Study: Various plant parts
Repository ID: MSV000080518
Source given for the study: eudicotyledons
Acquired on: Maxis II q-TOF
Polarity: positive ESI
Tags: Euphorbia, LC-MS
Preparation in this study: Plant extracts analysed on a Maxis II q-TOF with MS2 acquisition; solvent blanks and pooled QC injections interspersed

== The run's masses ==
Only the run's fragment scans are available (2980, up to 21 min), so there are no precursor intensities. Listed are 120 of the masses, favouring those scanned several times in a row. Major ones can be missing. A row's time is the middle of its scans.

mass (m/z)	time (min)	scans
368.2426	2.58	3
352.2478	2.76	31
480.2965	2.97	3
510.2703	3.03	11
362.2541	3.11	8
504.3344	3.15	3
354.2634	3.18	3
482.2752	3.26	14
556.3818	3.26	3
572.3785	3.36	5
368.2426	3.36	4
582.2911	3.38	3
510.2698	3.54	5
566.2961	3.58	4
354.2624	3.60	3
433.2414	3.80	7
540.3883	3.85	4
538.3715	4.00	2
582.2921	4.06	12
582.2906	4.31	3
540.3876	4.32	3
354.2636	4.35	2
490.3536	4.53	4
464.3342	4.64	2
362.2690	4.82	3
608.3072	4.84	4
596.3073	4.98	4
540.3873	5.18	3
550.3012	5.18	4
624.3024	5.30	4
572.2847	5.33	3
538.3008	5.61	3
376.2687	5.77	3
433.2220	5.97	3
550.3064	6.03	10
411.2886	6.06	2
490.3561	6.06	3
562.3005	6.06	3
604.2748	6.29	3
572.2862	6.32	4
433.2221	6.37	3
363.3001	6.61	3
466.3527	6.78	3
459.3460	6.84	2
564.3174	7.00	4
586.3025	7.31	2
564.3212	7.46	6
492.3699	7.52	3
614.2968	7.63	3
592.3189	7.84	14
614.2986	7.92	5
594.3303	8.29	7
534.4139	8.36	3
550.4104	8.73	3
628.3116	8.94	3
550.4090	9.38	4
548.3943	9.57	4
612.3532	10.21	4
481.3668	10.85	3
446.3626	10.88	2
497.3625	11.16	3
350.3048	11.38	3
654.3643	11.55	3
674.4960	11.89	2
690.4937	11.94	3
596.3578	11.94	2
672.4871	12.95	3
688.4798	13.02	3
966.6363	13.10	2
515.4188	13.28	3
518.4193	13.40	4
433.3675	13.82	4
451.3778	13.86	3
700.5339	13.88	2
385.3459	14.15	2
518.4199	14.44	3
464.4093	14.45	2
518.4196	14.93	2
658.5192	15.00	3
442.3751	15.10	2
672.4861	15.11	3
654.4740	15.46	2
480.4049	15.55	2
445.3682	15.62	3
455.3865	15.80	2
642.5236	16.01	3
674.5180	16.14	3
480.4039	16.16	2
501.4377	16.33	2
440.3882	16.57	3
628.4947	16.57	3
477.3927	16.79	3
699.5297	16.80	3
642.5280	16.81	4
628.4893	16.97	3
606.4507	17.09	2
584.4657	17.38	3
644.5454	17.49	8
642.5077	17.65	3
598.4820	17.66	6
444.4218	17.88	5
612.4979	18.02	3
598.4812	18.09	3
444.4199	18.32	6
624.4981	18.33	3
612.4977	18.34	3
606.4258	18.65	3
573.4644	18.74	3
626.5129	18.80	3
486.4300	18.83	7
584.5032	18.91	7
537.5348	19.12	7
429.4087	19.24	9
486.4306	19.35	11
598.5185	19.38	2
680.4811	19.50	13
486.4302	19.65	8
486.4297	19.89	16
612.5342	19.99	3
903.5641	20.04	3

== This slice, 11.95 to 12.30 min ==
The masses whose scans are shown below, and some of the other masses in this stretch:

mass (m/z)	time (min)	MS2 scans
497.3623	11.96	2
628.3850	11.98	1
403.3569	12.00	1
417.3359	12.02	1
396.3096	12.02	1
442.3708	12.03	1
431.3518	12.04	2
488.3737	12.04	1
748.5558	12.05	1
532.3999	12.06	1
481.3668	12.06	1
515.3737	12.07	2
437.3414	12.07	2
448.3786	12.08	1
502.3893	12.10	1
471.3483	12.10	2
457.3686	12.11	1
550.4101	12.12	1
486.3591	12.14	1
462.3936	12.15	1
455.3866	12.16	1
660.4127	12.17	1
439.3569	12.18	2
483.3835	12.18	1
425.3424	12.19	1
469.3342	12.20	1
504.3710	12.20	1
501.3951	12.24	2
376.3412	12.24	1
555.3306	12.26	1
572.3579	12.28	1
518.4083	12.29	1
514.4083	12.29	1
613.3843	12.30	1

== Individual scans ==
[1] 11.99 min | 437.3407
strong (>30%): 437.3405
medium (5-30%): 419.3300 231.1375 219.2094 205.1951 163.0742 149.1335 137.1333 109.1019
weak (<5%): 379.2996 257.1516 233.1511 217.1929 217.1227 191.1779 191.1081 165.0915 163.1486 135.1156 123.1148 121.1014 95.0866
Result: Composition C30H45O2+; not identified further. (p = 1.00).
Fragment ions: m/z 437.3405 C30H45O2+ (precursor) | m/z 419.3300 C30H43O+ (H2O lost) | m/z 379.2996 C27H39O+ (C3H6O lost) | m/z 257.1516 C17H21O2+ | m/z 233.1511 C15H21O2+ | m/z 231.1375 C15H19O2+ | m/z 219.2094 C16H27+ | m/z 217.1929 C16H25+ | m/z 217.1227 C14H17O2+ | m/z 205.1951 C15H25+ | m/z 191.1081 C12H15O2+ | m/z 165.0915 C10H13O2+ | m/z 163.0742 C10H11O2+ | m/z 137.1333 C10H17+ | m/z 109.1019 C8H13+ | m/z 95.0866 C7H11+

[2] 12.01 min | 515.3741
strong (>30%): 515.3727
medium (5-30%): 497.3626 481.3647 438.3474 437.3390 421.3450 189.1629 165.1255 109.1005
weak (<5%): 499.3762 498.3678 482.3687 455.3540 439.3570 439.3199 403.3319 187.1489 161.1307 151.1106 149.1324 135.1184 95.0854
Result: Composition C32H51O5+; not identified further. (p = 0.95).
Fragment ions: m/z 515.3727 C32H51O5+ (precursor) | m/z 497.3626 C32H49O4+ (H2O lost) | m/z 455.3540 C30H47O3+ (C2H4O2 lost) | m/z 439.3570 C30H47O2+ (C2H4O3 lost) | m/z 439.3199 C29H43O3+ (C3H8O2 lost) | m/z 437.3390 C30H45O2+ (C2H6O3 lost) | m/z 421.3450 C30H45O+ (C2H6O4 lost) | m/z 403.3319 C30H43+ | m/z 187.1489 C14H19+ | m/z 165.1255 C11H17O+ | m/z 151.1106 C10H15O+ | m/z 109.1005 C8H13+ | m/z 95.0854 C7H11+

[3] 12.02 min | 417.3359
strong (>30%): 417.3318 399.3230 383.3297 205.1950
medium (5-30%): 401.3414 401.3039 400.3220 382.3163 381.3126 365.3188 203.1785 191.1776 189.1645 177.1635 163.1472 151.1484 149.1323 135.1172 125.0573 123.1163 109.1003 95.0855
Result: Composition C27H45O3+; not identified further. (p = 0.97).
Fragment ions: m/z 417.3318 C27H45O3+ (precursor) | m/z 401.3039 C26H41O3+ (CH4 lost) | m/z 399.3230 C27H43O2+ (H2O lost) | m/z 381.3126 C27H41O+ (2 H2O lost) | m/z 205.1950 C15H25+ | m/z 177.1635 C13H21+ | m/z 151.1484 C11H19+ | m/z 109.1003 C8H13+ | m/z 95.0855 C7H11+

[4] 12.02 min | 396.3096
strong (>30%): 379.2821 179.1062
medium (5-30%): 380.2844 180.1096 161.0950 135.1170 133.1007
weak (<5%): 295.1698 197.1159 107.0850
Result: Ion C23H42NO4+, likely [M+NH4]+ of C23H38O4; structure open. (p = 0.98).
Candidates for C23H38O4 [M+NH4]+, with the chance of each: CCCCCCCCCCCC(=O)OC1CC(C)(C)C2=CC(=O)OC2(C)C1 (in silico): 10% | CC(C)(C)CC(C)(C(=O)OC12CC3CC(C)(CC(C1)C(=O)O3)C2)C(C)(C)C: 3% | not listed: 87%
Fragment ions: m/z 379.2821 C23H39O4+ (NH3 lost) | m/z 197.1159 C11H17O3+ | m/z 179.1062 C11H15O2+ | m/z 161.0950 C11H13O+ | m/z 133.1007 C10H13+

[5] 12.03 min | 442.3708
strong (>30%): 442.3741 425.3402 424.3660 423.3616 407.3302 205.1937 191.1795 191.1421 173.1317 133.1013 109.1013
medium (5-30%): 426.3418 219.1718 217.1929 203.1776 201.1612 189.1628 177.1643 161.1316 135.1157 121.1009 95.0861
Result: Ion formula probably C30H49O2+. The selected precursor is its M+1 isotope peak. (p = 0.53)

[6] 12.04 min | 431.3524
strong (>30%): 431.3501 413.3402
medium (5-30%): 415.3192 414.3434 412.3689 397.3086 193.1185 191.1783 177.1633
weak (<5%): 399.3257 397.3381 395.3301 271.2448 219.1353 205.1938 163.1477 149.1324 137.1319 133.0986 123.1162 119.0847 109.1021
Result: Ion C28H47O3+, likely [M+H]+ of C28H46O3; structure open. (p = 0.85).
Fragment ions: m/z 431.3501 C28H47O3+ (precursor) | m/z 415.3192 C27H43O3+ (CH4 lost) | m/z 413.3402 C28H45O2+ (H2O lost) | m/z 397.3086 C27H41O2+ | m/z 177.1633 C13H21+

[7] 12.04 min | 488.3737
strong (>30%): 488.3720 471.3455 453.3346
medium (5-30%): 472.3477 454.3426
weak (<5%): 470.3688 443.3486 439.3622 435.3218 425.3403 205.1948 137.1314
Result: Ion C30H50NO4+, likely [M+NH4]+ of C30H46O4; structure open. (p = 0.96).
Fragment ions: m/z 488.3720 C30H50NO4+ (precursor) | m/z 471.3455 C30H47O4+ (NH3 lost) | m/z 453.3346 C30H45O3+ (H2O + NH3 lost) | m/z 435.3218 C30H43O2+ (2 H2O + NH3 lost) | m/z 425.3403 C29H45O2+ (CH5NO2 lost)

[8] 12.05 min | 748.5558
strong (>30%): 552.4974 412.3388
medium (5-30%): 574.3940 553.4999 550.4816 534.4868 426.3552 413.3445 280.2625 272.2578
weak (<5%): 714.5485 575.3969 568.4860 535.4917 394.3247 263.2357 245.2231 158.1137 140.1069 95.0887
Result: Formula candidates: C40H78NO11+ 0.18. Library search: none.

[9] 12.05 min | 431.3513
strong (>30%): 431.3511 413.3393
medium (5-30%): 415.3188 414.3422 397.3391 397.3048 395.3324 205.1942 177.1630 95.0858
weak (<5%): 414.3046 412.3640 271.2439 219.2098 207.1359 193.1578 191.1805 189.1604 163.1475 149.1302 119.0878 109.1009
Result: Ion C28H47O3+, likely [M+H]+ of C28H46O3; structure open. (p = 0.85).
Fragment ions: m/z 431.3511 C28H47O3+ (precursor) | m/z 415.3188 C27H43O3+ (CH4 lost) | m/z 413.3393 C28H45O2+ (H2O lost) | m/z 397.3048 C27H41O2+ | m/z 395.3324 C28H43O+ (2 H2O lost) | m/z 219.2098 C16H27+ | m/z 205.1942 C15H25+ | m/z 193.1578 C13H21O+ | m/z 177.1630 C13H21+ | m/z 109.1009 C8H13+ | m/z 95.0858 C7H11+

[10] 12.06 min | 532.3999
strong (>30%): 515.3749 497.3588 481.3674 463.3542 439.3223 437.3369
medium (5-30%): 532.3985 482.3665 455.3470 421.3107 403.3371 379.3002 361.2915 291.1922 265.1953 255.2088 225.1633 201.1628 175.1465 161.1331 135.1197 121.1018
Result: Composition C32H54NO5+; not identified further. (p = 0.91).
Fragment ions: m/z 532.3985 C32H54NO5+ (precursor) | m/z 515.3749 C32H51O5+ (NH3 lost) | m/z 497.3588 C32H49O4+ (H2O + NH3 lost) | m/z 482.3665 C31H48NO3+ | m/z 455.3470 C30H47O3+ (C2H7NO2 lost) | m/z 439.3223 C29H43O3+ | m/z 437.3369 C30H45O2+ | m/z 421.3107 C29H41O2+ | m/z 361.2915 C20H41O5+ | m/z 291.1922 C18H27O3+ | m/z 265.1953 C20H25+ | m/z 255.2088 C19H27+ | m/z 225.1633 C17H21+ | m/z 201.1628 C15H21+ | m/z 175.1465 C13H19+

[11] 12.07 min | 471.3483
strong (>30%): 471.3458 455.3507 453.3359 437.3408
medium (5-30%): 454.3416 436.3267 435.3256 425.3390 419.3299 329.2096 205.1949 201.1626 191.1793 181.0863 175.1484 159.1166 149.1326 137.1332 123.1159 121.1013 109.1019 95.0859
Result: Ion C30H47O4+, likely [M+H]+ of C30H46O4; structure open.

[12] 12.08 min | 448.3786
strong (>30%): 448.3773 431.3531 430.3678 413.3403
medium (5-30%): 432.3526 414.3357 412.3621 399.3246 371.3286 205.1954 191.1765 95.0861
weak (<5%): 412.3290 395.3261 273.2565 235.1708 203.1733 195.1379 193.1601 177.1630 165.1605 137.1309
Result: Elutes with scan 6, and the two masses fit one molecule, C28H46O3, as [M+H]+ there and [M+NH4]+ here. So this ion is probably C28H50NO3+.
Fragment ions: m/z 448.3773 C28H50NO3+ (precursor) | m/z 431.3531 C28H47O3+ (NH3 lost) | m/z 430.3678 C28H48NO2+ (H2O lost) | m/z 414.3357 C27H44NO2+ | m/z 413.3403 C28H45O2+ (H2O + NH3 lost) | m/z 399.3246 C27H43O2+ | m/z 395.3261 C28H43O+ (2 H2O + NH3 lost) | m/z 371.3286 C26H43O+ (C2H7NO2 lost) | m/z 273.2565 C20H33+ | m/z 205.1954 C15H25+ | m/z 137.1309 C10H17+ | m/z 95.0861 C7H11+

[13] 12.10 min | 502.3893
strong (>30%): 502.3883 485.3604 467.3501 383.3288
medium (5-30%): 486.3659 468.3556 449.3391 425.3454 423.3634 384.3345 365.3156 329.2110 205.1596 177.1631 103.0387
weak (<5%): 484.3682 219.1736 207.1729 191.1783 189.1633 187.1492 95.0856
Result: Ion formula probably C31H52NO4+. (p = 0.75).
Fragment ions: m/z 502.3883 C31H52NO4+ (precursor) | m/z 485.3604 C31H49O4+ (NH3 lost) | m/z 467.3501 C31H47O3+ (H2O + NH3 lost) | m/z 449.3391 C31H45O2+ (2 H2O + NH3 lost) | m/z 425.3454 C29H45O2+ (C2H7NO2 lost) | m/z 423.3634 C30H47O+ (CH5NO3 lost) | m/z 383.3288 C27H43O+ | m/z 365.3156 C27H41+ | m/z 329.2110 C21H29O3+ | m/z 207.1729 C14H23O+ | m/z 205.1596 C14H21O+ | m/z 187.1492 C14H19+ | m/z 177.1631 C13H21+ | m/z 103.0387 C4H7O3+ | m/z 95.0856 C7H11+

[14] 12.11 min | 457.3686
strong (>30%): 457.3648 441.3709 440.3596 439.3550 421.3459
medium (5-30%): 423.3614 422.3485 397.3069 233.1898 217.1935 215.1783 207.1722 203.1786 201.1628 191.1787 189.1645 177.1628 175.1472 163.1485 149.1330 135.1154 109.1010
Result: Composition C30H49O3+; not identified further. (p = 1.00).
Fragment ions: m/z 457.3648 C30H49O3+ (precursor) | m/z 439.3550 C30H47O2+ (H2O lost) | m/z 421.3459 C30H45O+ (2 H2O lost) | m/z 397.3069 C27H41O2+ (C3H8O lost) | m/z 233.1898 C16H25O+ | m/z 217.1935 C16H25+ | m/z 215.1783 C16H23+ | m/z 207.1722 C14H23O+ | m/z 201.1628 C15H21+ | m/z 177.1628 C13H21+ | m/z 175.1472 C13H19+ | m/z 109.1010 C8H13+

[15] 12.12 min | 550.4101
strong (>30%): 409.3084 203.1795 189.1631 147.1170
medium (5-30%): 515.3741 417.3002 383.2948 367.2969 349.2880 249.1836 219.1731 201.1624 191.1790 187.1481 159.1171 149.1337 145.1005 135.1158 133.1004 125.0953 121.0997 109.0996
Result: Tentatively alisol A 24-acetate, CC(=O)OC(C(O)CC(C)C1=C2CC(O)C3C4(C)CCC(=O)C(C)(C)C4CCC3(C)C2(C)CC1)C(C)(C)O or a related isomer (C32H52O6, [M+NH4]+). (p = 0.55).
Candidates for C32H52O6 [M+NH4]+, with the chance of each: alisol A 24-acetate, CC(=O)OC(C(O)CC(C)C1=C2CC(O)C3C4(C)CCC(=O)C(C)(C)C4CCC3(C)C2(C)CC1)C(C)(C)O: 16% | Alisol A 23-acetate, CC(=O)OC(CC(C)C1=C2CC(O)C3C4(C)CCC(=O)C(C)(C)C4CCC3(C)C2(C)CC1)C(O)C(C)(C)O: 5% | not listed: 79%
Fragment ions: m/z 515.3741 C32H51O5+ (H2O + NH3 lost) | m/z 417.3002 C26H41O4+ | m/z 249.1836 C16H25O2+ | m/z 219.1731 C15H23O+ | m/z 201.1624 C15H21+ | m/z 187.1481 C14H19+ | m/z 159.1171 C12H15+ | m/z 147.1170 C11H15+ | m/z 145.1005 C11H13+ | m/z 133.1004 C10H13+ | m/z 125.0953 C8H13O+ | m/z 109.0996 C8H13+

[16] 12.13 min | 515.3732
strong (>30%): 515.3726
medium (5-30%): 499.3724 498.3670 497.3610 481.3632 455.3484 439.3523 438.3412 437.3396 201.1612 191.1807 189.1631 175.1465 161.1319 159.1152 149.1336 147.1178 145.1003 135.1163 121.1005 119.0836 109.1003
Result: Composition C32H51O5+; not identified further. May be an in-source fragment. (p = 0.95).
Fragment ions: m/z 515.3726 C32H51O5+ (precursor) | m/z 497.3610 C32H49O4+ (H2O lost) | m/z 455.3484 C30H47O3+ (C2H4O2 lost) | m/z 439.3523 C30H47O2+ (C2H4O3 lost) | m/z 437.3396 C30H45O2+ (C2H6O3 lost) | m/z 201.1612 C15H21+ | m/z 175.1465 C13H19+ | m/z 159.1152 C12H15+ | m/z 147.1178 C11H15+ | m/z 145.1003 C11H13+ | m/z 119.0836 C9H11+ | m/z 109.1003 C8H13+

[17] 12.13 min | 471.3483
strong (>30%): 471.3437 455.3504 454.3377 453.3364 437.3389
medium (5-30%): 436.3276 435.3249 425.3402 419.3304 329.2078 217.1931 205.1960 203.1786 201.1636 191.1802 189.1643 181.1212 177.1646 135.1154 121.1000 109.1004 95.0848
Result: Ion C30H47O4+, likely [M+H]+ of C30H46O4; structure open.

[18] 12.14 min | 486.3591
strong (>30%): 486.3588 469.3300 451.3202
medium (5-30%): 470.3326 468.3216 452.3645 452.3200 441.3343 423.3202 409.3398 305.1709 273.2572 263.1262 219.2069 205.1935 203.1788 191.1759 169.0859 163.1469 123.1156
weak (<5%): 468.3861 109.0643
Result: Ion C30H48NO4+, likely [M+NH4]+ of C30H44O4; structure open. (p = 0.92).
Fragment ions: m/z 486.3588 C30H48NO4+ (precursor) | m/z 469.3300 C30H45O4+ (NH3 lost) | m/z 452.3200 C29H42NO3+ | m/z 451.3202 C30H43O3+ (H2O + NH3 lost) | m/z 441.3343 C29H45O3+ (CH3NO lost) | m/z 423.3202 C29H43O2+ (CH5NO2 lost) | m/z 305.1709 C18H25O4+ | m/z 273.2572 C20H33+ | m/z 263.1262 C15H19O4+ | m/z 205.1935 C15H25+ | m/z 169.0859 C9H13O3+ | m/z 109.0643 C7H9O+

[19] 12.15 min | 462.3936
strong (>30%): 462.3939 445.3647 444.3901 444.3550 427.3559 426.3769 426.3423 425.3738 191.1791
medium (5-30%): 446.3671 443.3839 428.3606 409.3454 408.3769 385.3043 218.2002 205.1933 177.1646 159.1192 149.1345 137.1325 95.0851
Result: Ion formula probably C29H52NO3+. (p = 0.81).
Fragment ions: m/z 462.3939 C29H52NO3+ (precursor) | m/z 445.3647 C29H49O3+ (NH3 lost) | m/z 427.3559 C29H47O2+ (H2O + NH3 lost) | m/z 426.3769 C29H48NO+ (2 H2O lost) | m/z 409.3454 C29H45O+ (2 H2O + NH3 lost) | m/z 205.1933 C15H25+ | m/z 177.1646 C13H21+ | m/z 137.1325 C10H17+ | m/z 95.0851 C7H11+

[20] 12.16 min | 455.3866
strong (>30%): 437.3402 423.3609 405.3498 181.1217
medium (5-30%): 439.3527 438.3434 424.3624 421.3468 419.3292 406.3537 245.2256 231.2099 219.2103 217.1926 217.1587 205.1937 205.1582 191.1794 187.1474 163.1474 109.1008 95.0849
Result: Ion C31H51O2+, likely [M+H]+ of C31H50O2; structure open. (p = 0.85).
Fragment ions: m/z 439.3527 C30H47O2+ (CH4 lost) | m/z 423.3609 C30H47O+ (CH4O lost) | m/z 421.3468 C30H45O+ | m/z 405.3498 C30H45+ | m/z 245.2256 C18H29+ | m/z 231.2099 C17H27+ | m/z 219.2103 C16H27+ | m/z 217.1926 C16H25+ | m/z 217.1587 C15H21O+ | m/z 205.1937 C15H25+ | m/z 205.1582 C14H21O+ | m/z 187.1474 C14H19+ | m/z 181.1217 C11H17O2+ | m/z 109.1008 C8H13+ | m/z 95.0849 C7H11+

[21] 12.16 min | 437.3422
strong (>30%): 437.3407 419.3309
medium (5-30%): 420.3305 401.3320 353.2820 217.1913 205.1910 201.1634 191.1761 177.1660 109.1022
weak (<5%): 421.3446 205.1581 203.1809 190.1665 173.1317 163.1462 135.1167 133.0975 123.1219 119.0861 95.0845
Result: Ion formula probably C30H45O2+. (p = 0.80).
Fragment ions: m/z 437.3407 C30H45O2+ (precursor) | m/z 419.3309 C30H43O+ (H2O lost) | m/z 353.2820 C25H37O+ (C5H8O lost) | m/z 205.1581 C14H21O+ | m/z 201.1634 C15H21+ | m/z 173.1317 C13H17+ | m/z 119.0861 C9H11+ | m/z 109.1022 C8H13+ | m/z 95.0845 C7H11+

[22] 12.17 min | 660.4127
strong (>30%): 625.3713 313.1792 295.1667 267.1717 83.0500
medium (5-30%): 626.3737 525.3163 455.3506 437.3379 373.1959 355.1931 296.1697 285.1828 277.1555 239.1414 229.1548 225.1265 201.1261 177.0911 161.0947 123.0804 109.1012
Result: Precursor loses H2O + NH3 to 625.3713. Formula candidates: C37H58NO9+ 0.12. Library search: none.

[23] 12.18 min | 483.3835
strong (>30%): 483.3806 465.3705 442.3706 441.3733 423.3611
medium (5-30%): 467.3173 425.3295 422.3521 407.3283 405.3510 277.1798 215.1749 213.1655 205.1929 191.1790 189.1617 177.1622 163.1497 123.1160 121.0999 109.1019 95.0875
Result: Ion formula probably C32H51O3+. (p = 0.70).
Fragment ions: m/z 483.3806 C32H51O3+ (precursor) | m/z 465.3705 C32H49O2+ (H2O lost) | m/z 441.3733 C30H49O2+ (C2H2O lost) | m/z 423.3611 C30H47O+ (C2H4O2 lost) | m/z 407.3283 C29H43O+ (C3H8O2 lost) | m/z 405.3510 C30H45+ (C2H6O3 lost) | m/z 277.1798 C17H25O3+ | m/z 213.1655 C16H21+ | m/z 205.1929 C15H25+ | m/z 177.1622 C13H21+ | m/z 109.1019 C8H13+

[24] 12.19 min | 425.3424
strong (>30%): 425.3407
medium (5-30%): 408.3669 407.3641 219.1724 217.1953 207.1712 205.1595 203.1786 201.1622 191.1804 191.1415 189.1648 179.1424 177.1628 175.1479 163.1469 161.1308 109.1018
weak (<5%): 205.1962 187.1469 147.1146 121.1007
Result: Composition C29H45O2+; not identified further. This scan alone may not settle the call. (p = 0.98).
Fragment ions: m/z 425.3407 C29H45O2+ (precursor) | m/z 219.1724 C15H23O+ | m/z 217.1953 C16H25+ | m/z 205.1962 C15H25+ | m/z 205.1595 C14H21O+ | m/z 201.1622 C15H21+ | m/z 191.1415 C13H19O+ | m/z 187.1469 C14H19+ | m/z 179.1424 C12H19O+ | m/z 177.1628 C13H21+ | m/z 175.1479 C13H19+ | m/z 147.1146 C11H15+ | m/z 109.1018 C8H13+

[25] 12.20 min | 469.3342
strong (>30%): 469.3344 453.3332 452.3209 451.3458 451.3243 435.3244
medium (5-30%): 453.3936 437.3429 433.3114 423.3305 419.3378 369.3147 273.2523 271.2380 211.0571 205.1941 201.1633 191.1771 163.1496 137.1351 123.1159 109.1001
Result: Ion formula probably C30H45O4+.

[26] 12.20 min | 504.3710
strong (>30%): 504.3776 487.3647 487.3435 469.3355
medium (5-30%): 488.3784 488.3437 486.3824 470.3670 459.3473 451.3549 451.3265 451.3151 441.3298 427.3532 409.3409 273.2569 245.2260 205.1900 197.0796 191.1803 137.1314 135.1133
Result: Precursor loses NH3 to 487.3435, H2O + NH3 to 469.3355, CH3NO to 459.3473. No confident formula. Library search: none.

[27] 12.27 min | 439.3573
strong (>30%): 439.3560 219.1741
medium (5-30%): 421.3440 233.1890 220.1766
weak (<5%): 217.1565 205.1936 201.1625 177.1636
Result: Ion C30H47O2+, likely [M+H]+ of C30H46O2; structure open. (p = 0.73).
Fragment ions: m/z 439.3560 C30H47O2+ (precursor) | m/z 421.3440 C30H45O+ (H2O lost) | m/z 233.1890 C16H25O+ | m/z 219.1741 C15H23O+ | m/z 177.1636 C13H21+

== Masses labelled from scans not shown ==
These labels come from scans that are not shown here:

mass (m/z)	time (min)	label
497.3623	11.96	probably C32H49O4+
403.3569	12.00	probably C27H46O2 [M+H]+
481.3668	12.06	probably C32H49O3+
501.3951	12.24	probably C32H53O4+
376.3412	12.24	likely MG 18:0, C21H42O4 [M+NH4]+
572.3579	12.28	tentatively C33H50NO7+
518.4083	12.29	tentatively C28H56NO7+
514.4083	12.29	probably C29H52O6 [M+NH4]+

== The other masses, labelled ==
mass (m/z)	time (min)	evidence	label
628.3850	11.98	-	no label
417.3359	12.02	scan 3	C27H45O3+
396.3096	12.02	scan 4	probably C23H38O4 [M+NH4]+
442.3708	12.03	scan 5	perhaps an isotope peak of C30H49O2+
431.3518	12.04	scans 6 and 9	probably C28H46O3 [M+H]+
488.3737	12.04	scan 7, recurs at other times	probably C30H46O4 [M+NH4]+ (perhaps background, or a peak's tail)
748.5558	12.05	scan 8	no label
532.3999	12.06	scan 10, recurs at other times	C32H54NO5+ (perhaps background, or a peak's tail)
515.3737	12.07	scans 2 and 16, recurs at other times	C32H51O5+ (perhaps background, or a peak's tail)
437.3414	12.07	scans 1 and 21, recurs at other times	C30H45O2+ (perhaps background, or a peak's tail)
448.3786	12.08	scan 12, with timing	probably [M+NH4]+ of the molecule that gives 431.3518 (C28H46O3)
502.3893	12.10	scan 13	tentatively C31H52NO4+
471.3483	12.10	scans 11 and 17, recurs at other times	probably C30H46O4 [M+H]+ (perhaps background, or a peak's tail)
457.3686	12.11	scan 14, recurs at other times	C30H49O3+ (perhaps background, or a peak's tail)
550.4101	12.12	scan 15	tentatively alisol A 24-acetate or an isomer, C32H52O6 [M+NH4]+
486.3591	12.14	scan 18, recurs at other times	probably C30H44O4 [M+NH4]+ (perhaps background, or a peak's tail)
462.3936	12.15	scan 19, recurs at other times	tentatively C29H52NO3+ (perhaps background, or a peak's tail)
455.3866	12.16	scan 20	probably C31H50O2 [M+H]+
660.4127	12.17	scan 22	no label
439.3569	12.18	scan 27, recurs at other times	probably C30H46O2 [M+H]+ (perhaps background, or a peak's tail)
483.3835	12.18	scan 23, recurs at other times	tentatively C32H51O3+ (perhaps background, or a peak's tail)
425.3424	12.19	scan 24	probably C29H45O2+
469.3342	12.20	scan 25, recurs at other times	tentatively C30H45O4+ (perhaps background, or a peak's tail)
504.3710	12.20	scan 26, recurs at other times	no label (perhaps background, or a peak's tail)
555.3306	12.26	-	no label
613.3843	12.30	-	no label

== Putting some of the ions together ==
- At 12.04 min, 2 masses probably come from one molecule, C28H46O3: 431.3518 [M+H]+ and 448.3786 [M+NH4]+.